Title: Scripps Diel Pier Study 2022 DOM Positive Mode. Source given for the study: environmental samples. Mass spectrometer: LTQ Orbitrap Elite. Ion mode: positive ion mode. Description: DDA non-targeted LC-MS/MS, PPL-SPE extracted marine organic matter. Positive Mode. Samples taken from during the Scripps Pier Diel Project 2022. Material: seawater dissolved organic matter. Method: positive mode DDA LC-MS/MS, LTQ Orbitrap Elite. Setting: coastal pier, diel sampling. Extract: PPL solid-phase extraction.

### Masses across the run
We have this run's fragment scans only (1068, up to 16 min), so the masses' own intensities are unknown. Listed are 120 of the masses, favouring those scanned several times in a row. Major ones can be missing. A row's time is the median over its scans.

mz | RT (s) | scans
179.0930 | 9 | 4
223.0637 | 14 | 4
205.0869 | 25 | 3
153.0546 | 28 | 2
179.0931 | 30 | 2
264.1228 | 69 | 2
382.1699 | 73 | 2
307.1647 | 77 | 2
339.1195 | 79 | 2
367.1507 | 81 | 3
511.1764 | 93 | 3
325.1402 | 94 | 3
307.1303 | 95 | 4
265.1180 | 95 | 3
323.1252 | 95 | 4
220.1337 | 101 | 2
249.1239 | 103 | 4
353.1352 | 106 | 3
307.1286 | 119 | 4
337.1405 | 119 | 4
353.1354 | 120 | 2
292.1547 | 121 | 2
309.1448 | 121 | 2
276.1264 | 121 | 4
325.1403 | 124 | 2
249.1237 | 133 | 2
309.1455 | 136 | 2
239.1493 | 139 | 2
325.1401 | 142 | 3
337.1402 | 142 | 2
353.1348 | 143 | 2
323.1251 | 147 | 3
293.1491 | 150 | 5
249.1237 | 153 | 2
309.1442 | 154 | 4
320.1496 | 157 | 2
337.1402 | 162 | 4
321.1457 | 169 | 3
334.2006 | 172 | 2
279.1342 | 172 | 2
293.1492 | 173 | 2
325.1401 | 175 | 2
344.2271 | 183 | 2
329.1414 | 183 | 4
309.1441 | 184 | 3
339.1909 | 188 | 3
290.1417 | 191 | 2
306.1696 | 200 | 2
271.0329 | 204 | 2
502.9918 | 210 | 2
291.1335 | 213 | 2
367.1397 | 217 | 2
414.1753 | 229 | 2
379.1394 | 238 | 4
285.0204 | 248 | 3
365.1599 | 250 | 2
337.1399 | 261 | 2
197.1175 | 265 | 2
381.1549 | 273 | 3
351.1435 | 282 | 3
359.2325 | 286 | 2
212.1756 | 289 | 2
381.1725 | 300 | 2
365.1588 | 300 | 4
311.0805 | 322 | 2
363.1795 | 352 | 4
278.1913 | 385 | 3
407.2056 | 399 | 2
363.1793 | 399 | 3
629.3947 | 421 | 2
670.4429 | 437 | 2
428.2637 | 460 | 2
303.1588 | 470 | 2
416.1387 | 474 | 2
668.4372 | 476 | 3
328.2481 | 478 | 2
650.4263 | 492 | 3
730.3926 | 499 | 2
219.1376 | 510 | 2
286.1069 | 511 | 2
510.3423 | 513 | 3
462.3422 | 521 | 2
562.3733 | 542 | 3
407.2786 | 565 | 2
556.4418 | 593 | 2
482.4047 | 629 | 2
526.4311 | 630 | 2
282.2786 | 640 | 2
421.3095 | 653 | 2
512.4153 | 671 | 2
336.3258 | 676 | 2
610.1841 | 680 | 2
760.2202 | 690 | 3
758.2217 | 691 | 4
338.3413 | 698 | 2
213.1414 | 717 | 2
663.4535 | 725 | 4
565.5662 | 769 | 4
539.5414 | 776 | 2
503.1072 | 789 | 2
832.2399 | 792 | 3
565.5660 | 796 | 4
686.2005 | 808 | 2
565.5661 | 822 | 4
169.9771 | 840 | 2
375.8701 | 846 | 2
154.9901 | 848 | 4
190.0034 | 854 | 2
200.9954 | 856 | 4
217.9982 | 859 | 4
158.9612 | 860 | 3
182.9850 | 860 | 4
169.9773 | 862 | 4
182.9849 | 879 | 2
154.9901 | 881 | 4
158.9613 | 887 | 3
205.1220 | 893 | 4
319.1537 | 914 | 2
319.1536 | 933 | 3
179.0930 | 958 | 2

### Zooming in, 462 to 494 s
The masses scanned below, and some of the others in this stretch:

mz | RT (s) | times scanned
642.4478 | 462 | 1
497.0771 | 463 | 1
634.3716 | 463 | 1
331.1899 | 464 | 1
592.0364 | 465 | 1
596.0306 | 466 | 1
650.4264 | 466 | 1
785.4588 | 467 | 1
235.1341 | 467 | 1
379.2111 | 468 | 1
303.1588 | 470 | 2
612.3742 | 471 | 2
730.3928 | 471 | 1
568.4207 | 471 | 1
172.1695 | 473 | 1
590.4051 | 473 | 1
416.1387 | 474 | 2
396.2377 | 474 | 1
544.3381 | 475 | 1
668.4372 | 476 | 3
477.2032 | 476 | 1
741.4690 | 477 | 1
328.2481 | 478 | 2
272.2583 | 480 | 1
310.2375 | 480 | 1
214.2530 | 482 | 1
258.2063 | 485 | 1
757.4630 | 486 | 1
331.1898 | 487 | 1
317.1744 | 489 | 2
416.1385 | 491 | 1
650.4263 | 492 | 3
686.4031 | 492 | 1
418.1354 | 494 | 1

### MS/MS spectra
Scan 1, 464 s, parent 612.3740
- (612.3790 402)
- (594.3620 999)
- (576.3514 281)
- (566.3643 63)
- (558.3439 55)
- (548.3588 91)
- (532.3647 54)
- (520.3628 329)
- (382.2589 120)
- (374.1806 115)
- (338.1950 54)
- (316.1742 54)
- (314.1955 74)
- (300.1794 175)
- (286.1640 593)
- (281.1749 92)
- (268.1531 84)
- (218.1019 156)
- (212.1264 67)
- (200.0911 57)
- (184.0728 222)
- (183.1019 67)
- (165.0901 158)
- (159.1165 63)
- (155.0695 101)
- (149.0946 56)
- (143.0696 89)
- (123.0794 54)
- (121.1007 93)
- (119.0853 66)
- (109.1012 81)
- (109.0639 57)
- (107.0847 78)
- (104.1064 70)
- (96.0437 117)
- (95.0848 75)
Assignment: Tentative composition C32H54NO10+.
Peak formulas, by exact mass:
  95.0848: C7H11+
  96.0437: C5H6NO+
  104.1064: C5H14NO+
  107.0847: C8H11+
  109.0639: C7H9O+
  109.1012: C8H13+
  119.0853: C9H11+
  121.1007: C9H13+
  123.0794: C8H11O+
  143.0696: C7H11O3+
  149.0946: C10H13O+
  155.0695: C8H11O3+
  159.1165: C12H15+
  165.0901: C10H13O2+
  200.0911: C9H14NO4+
  212.1264: C11H18NO3+
  218.1019: C9H16NO5+
  268.1531: C14H22NO4+
  286.1640: C14H24NO5+
  300.1794: C15H26NO5+
  314.1955: C16H28NO5+
  316.1742: C15H26NO6+
  338.1950: C18H28NO5+
  566.3643: C31H52NO8+ (loss of CH2O2)
  576.3514: C32H50NO8+ (loss of 2 H2O)
  594.3620: C32H52NO9+ (loss of H2O)

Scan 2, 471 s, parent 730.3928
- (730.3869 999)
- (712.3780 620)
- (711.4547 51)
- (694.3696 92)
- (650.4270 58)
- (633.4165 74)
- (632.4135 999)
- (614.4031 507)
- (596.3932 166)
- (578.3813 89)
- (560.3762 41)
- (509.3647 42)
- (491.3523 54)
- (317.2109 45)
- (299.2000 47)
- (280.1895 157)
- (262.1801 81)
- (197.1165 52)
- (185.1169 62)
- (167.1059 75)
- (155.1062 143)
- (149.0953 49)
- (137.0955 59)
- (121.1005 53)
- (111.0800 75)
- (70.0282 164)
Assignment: Neutral losses: H2O to 712.3780, H3PO4 to 632.4135. Low-mass fragments fit 167.1059 C10H15O2+, 155.1062 C9H15O2+, 137.0955 C9H13O+, 121.1005 C9H13+, 111.0800 C7H11O+, 70.0282 C3H4NO+.

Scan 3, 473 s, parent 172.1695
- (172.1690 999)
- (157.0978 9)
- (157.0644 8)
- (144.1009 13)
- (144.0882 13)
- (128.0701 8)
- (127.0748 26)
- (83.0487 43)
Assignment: The ion is C10H22NO+.

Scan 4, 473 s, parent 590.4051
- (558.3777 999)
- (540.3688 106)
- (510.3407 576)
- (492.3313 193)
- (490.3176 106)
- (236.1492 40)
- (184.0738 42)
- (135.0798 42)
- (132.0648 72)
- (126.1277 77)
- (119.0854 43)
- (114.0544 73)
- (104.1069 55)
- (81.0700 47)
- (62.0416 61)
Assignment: Neutral losses: CH4O to 558.3777. Low-mass fragments fit 132.0648 C5H10NO3+, 114.0544 C5H8NO2+, 104.1069 C5H14NO+.

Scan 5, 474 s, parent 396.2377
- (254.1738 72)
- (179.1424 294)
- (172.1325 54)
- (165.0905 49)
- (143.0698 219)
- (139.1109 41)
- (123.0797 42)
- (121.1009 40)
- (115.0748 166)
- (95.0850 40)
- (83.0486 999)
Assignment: Tentative composition C21H34NO6+.
Peak formulas, by exact mass:
  83.0486: C5H7O+
  95.0850: C7H11+
  115.0748: C6H11O2+
  121.1009: C9H13+
  123.0797: C8H11O+
  139.1109: C9H15O+
  143.0698: C7H11O3+
  165.0905: C10H13O2+
  172.1325: C9H18NO2+
  179.1424: C12H19O+
  254.1738: C14H24NO3+ (loss of C7H10O3)

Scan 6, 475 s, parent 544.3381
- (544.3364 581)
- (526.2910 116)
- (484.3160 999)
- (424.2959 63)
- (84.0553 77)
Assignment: Tentative composition C30H46N3O6+.

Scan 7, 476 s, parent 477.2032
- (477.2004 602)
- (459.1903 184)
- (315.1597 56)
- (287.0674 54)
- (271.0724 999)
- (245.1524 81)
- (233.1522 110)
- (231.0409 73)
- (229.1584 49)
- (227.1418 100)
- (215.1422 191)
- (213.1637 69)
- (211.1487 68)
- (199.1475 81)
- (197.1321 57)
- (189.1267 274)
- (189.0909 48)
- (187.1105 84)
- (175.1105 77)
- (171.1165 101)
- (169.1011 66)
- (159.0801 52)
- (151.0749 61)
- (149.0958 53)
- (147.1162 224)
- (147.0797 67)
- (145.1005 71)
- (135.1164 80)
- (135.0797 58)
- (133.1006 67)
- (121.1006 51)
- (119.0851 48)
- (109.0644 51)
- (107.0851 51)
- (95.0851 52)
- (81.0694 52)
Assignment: Neutral losses: H2O to 459.1903. Low-mass fragments fit 171.1165 C13H15+, 151.0749 C9H11O2+, 149.0958 C10H13O+, 147.1162 C11H15+, 145.1005 C11H13+, 135.1164 C10H15+, 135.0797 C9H11O+, 133.1006 C10H13+, 121.1006 C9H13+, 109.0644 C7H9O+, 107.0851 C8H11+, 95.0851 C7H11+, 81.0694 C6H9+.

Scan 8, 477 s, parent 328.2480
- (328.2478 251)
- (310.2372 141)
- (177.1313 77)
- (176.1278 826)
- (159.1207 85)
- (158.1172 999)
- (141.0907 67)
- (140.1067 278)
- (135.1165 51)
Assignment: [M+H]+ of C18H33NO4; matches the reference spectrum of CC(C)CC1NC(=O)CCCCCCCC(C)OC(=O)CC1O.
Peak formulas, by exact mass:
  135.1165: C10H15+ (loss of C8H19NO4)
  140.1067: C8H14NO+ (loss of C10H20O3)
  158.1172: C8H16NO2+ (loss of C10H18O2)
  176.1278: C8H18NO3+ (loss of C10H16O)
  310.2372: C18H32NO3+ (loss of H2O)
  328.2478: precursor

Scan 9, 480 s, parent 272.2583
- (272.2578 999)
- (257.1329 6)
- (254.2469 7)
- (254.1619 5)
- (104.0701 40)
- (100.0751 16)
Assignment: C16H34NO2+; most likely C16H33NO2 as [M+H]+. No structure assigned.
Structure candidates for C16H33NO2 [M+H]+, most likely first:
  2-(Dodecyldimethylammonio)acetate, CCCCCCCCCCCC[N+](C)(C)CC(=O)[O-] 0.38
  something else 0.62
Peak formulas, by exact mass:
  100.0751: C5H10NO+ (loss of C11H24O)
  104.0701: C4H10NO2+ (loss of C12H24)
  254.2469: C16H32NO+ (loss of H2O)
  272.2578: precursor

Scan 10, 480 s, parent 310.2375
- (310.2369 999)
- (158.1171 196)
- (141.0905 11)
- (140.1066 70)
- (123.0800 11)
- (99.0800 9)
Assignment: Elutes with scan 8, and together they fit one molecule, C18H33NO4, as [M+H]+ there and [M+H-H2O]+ here. That would make the ion C18H32NO3+.
Peak formulas, by exact mass:
  99.0800: C6H11O+
  123.0800: C8H11O+ (loss of C10H21NO2)
  140.1066: C8H14NO+ (loss of C10H18O2)
  141.0905: C8H13O2+ (loss of C10H19NO)
  158.1171: C8H16NO2+ (loss of C10H16O)
  310.2369: precursor

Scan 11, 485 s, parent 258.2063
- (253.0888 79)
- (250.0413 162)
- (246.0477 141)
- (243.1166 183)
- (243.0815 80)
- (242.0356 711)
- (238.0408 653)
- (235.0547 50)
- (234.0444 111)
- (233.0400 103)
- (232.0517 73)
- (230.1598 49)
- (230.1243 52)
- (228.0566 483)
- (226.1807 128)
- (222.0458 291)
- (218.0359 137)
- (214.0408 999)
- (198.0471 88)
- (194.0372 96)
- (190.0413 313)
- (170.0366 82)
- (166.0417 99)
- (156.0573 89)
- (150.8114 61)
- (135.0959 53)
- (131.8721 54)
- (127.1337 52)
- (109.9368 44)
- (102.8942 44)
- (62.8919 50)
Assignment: The ion is C14H28NO3+. This scan alone may not settle the call.

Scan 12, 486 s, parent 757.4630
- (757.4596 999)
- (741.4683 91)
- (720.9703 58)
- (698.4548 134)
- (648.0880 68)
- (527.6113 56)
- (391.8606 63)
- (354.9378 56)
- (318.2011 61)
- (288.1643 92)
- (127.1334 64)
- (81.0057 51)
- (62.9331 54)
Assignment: Tentative composition C42H65N2O10+. This scan alone may not settle the call.

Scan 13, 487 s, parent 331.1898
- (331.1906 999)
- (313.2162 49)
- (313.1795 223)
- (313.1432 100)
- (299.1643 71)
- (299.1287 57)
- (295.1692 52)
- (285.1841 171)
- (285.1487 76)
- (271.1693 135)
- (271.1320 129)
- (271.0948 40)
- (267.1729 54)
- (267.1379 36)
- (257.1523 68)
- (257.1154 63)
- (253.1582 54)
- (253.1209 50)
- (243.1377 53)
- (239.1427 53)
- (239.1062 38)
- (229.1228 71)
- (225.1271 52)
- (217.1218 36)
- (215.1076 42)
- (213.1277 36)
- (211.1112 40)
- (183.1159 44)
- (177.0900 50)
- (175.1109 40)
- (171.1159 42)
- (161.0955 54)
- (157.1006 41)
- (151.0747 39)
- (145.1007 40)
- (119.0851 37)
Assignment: The ion is C20H27O4+.
Peak formulas, by exact mass:
  119.0851: C9H11+
  145.1007: C11H13+ (loss of C9H14O4)
  151.0747: C9H11O2+ (loss of C11H16O2)
  157.1006: C12H13+ (loss of C8H14O4)
  161.0955: C11H13O+ (loss of C9H14O3)
  171.1159: C13H15+ (loss of C7H12O4)
  175.1109: C12H15O+ (loss of C8H12O3)
  177.0900: C11H13O2+ (loss of C9H14O2)
  183.1159: C14H15+ (loss of C6H12O4)
  211.1112: C15H15O+ (loss of C5H12O3)
  217.1218: C14H17O2+ (loss of C6H10O2)
  225.1271: C16H17O+ (loss of C4H10O3)
  239.1427: C17H19O+ (loss of C3H8O3)
  243.1377: C16H19O2+ (loss of C4H8O2)
  253.1209: C17H17O2+
  253.1582: C18H21O+ (loss of C2H6O3)
  257.1154: C16H17O3+ (loss of C4H10O)
  257.1523: C17H21O2+ (loss of C3H6O2)
  267.1729: C19H23O+ (loss of CH2O2 + H2O)
  271.1320: C17H19O3+ (loss of C3H8O)
  285.1841: C19H25O2+ (loss of CH2O2)
  331.1906: precursor

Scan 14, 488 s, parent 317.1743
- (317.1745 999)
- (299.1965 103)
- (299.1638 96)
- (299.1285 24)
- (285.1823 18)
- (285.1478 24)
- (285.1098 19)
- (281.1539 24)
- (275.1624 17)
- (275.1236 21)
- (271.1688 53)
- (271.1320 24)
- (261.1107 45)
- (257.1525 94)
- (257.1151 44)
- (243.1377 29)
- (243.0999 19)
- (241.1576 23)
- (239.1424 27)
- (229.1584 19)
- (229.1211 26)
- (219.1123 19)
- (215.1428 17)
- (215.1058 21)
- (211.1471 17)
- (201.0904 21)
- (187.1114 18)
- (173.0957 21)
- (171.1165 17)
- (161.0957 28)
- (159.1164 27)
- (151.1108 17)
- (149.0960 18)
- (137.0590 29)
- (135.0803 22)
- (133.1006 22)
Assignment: The ion is C19H25O4+.
Peak formulas, by exact mass:
  133.1006: C10H13+ (loss of C9H12O4)
  135.0803: C9H11O+ (loss of C10H14O3)
  137.0590: C8H9O2+ (loss of C11H16O2)
  149.0960: C10H13O+ (loss of C9H12O3)
  151.1108: C10H15O+ (loss of C9H10O3)
  159.1164: C12H15+ (loss of C7H10O4)
  161.0957: C11H13O+ (loss of C8H12O3)
  171.1165: C13H15+ (loss of C6H10O4)
  173.0957: C12H13O+ (loss of C7H12O3)
  187.1114: C13H15O+ (loss of C6H10O3)
  201.0904: C13H13O2+ (loss of C6H12O2)
  211.1471: C16H19+ (loss of C3H6O4)
  215.1058: C14H15O2+ (loss of C5H10O2)
  215.1428: C15H19O+ (loss of C4H6O3)
  229.1211: C15H17O2+ (loss of C4H8O2)
  229.1584: C16H21O+ (loss of C3H4O3)
  239.1424: C17H19O+ (loss of C2H6O3)
  241.1576: C17H21O+ (loss of C2H4O3)
  243.0999: C15H15O3+ (loss of C4H10O)
  243.1377: C16H19O2+ (loss of C3H6O2)
  257.1151: C16H17O3+ (loss of C3H8O)
  257.1525: C17H21O2+ (loss of C2H4O2)
  261.1107: C15H17O4+ (loss of C4H8)
  271.1320: C17H19O3+ (loss of C2H6O)
  271.1688: C18H23O2+ (loss of CH2O2)
  275.1624: C17H23O3+ (loss of C2H2O)
  285.1478: C18H21O3+ (loss of CH4O)
  299.1638: C19H23O3+ (loss of H2O)
  317.1745: precursor

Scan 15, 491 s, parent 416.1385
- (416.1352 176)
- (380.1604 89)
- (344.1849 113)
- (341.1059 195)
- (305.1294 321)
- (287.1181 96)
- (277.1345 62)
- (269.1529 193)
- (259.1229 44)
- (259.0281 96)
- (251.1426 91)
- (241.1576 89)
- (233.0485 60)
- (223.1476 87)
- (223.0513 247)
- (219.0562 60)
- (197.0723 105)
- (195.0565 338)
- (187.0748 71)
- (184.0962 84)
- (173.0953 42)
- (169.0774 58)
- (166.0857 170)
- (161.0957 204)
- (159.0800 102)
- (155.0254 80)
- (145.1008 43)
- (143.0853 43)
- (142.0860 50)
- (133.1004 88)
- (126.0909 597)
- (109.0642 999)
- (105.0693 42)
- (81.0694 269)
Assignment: Tentative composition C20H28Cl2NO4+.
Peak formulas, by exact mass:
  81.0694: C6H9+
  105.0693: C8H9+
  109.0642: C7H9O+
  126.0909: C7H12NO+
  133.1004: C10H13+
  142.0860: C7H12NO2+
  143.0853: C11H11+
  145.1008: C11H13+
  155.0254: C8H8ClO+
  159.0800: C11H11O+
  161.0957: C11H13O+
  166.0857: C9H12NO2+
  169.0774: C10H14Cl+
  173.0953: C12H13O+
  184.0962: C9H14NO3+
  187.0748: C12H11O2+
  195.0565: C11H12ClO+
  197.0723: C11H14ClO+
  219.0562: C13H12ClO+ (loss of C7H16ClNO3)
  223.0513: C12H12ClO2+ (loss of C8H16ClNO2)
  223.1476: C17H19+
  233.0485: C11H15Cl2O+ (loss of C9H13NO3)
  241.1576: C17H21O+ (loss of C3H7Cl2NO3)
  251.1426: C18H19O+
  259.0281: C12H13Cl2O2+ (loss of C8H15NO2)
  259.1229: C17H20Cl+ (loss of C3H8ClNO4)
  269.1529: C18H21O2+
  277.1345: C17H22ClO+ (loss of C3H6ClNO3)
  287.1181: C18H20ClO+
  305.1294: C18H22ClO2+ (loss of C2H6ClNO2)
  341.1059: C18H23Cl2O2+ (loss of C2H5NO2)
  380.1604: C20H27ClNO4+ (loss of HCl)
  416.1352: precursor

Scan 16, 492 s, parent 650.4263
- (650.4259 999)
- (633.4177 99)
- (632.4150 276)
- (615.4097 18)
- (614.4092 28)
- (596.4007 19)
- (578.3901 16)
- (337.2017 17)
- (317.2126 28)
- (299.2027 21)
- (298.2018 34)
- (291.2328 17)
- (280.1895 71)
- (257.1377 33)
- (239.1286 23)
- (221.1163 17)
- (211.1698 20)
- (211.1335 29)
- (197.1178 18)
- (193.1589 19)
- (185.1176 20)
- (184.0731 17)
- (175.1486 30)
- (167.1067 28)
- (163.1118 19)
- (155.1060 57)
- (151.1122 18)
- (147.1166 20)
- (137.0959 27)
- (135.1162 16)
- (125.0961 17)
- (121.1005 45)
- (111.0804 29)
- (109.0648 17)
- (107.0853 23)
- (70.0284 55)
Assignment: Tentative composition C36H60NO9+.

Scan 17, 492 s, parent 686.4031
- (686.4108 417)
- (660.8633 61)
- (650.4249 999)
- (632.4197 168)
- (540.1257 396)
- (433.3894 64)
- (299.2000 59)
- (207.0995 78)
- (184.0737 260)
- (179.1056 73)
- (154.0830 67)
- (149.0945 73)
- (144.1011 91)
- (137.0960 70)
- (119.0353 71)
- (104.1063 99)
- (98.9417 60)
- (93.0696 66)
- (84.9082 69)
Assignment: Neutral losses: HCl to 650.4249. Low-mass fragments fit 144.1011 C7H14NO2+, 104.1063 C5H14NO+, 93.0696 C7H9+.

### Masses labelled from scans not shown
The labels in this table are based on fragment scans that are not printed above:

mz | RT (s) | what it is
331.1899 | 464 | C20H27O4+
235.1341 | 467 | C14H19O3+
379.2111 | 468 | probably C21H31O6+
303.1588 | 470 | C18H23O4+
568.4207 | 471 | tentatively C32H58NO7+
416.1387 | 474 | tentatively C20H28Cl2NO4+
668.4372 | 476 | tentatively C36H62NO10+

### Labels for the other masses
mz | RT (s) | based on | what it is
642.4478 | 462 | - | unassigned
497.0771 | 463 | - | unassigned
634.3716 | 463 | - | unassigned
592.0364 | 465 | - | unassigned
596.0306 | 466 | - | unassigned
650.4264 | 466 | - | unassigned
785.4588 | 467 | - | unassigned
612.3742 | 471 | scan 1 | tentatively C32H54NO10+
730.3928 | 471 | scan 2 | unassigned
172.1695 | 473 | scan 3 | probably C10H22NO+
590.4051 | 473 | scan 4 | unassigned
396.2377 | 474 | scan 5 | tentatively C21H34NO6+
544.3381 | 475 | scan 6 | tentatively C30H46N3O6+
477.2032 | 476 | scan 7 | unassigned
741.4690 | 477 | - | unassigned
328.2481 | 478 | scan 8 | putatively CC(C)CC1NC(=O)CCCCCCCC(C)OC(=O)CC1O, C18H33NO4 [M+H]+
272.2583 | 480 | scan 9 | probably C16H33NO2 [M+H]+
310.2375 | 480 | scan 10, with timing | probably [M+H-H2O]+ of the molecule that gives 328.2481 (putatively CC(C)CC1NC(=O)CCCCCCCC(C)OC(=O)CC1O)
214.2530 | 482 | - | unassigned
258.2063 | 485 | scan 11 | probably C14H28NO3+
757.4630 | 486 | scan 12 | tentatively C42H65N2O10+
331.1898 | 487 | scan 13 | C20H27O4+
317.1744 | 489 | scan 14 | C19H25O4+
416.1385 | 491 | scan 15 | tentatively C20H28Cl2NO4+
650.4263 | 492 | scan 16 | tentatively C36H60NO9+
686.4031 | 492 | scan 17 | unassigned
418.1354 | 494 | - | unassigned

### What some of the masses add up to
- At 478 s, 2 masses probably come from one molecule, putatively CC(C)CC1NC(=O)CCCCCCCC(C)OC(=O)CC1O (C18H33NO4): 328.2481 [M+H]+ and 310.2375 [M+H-H2O]+.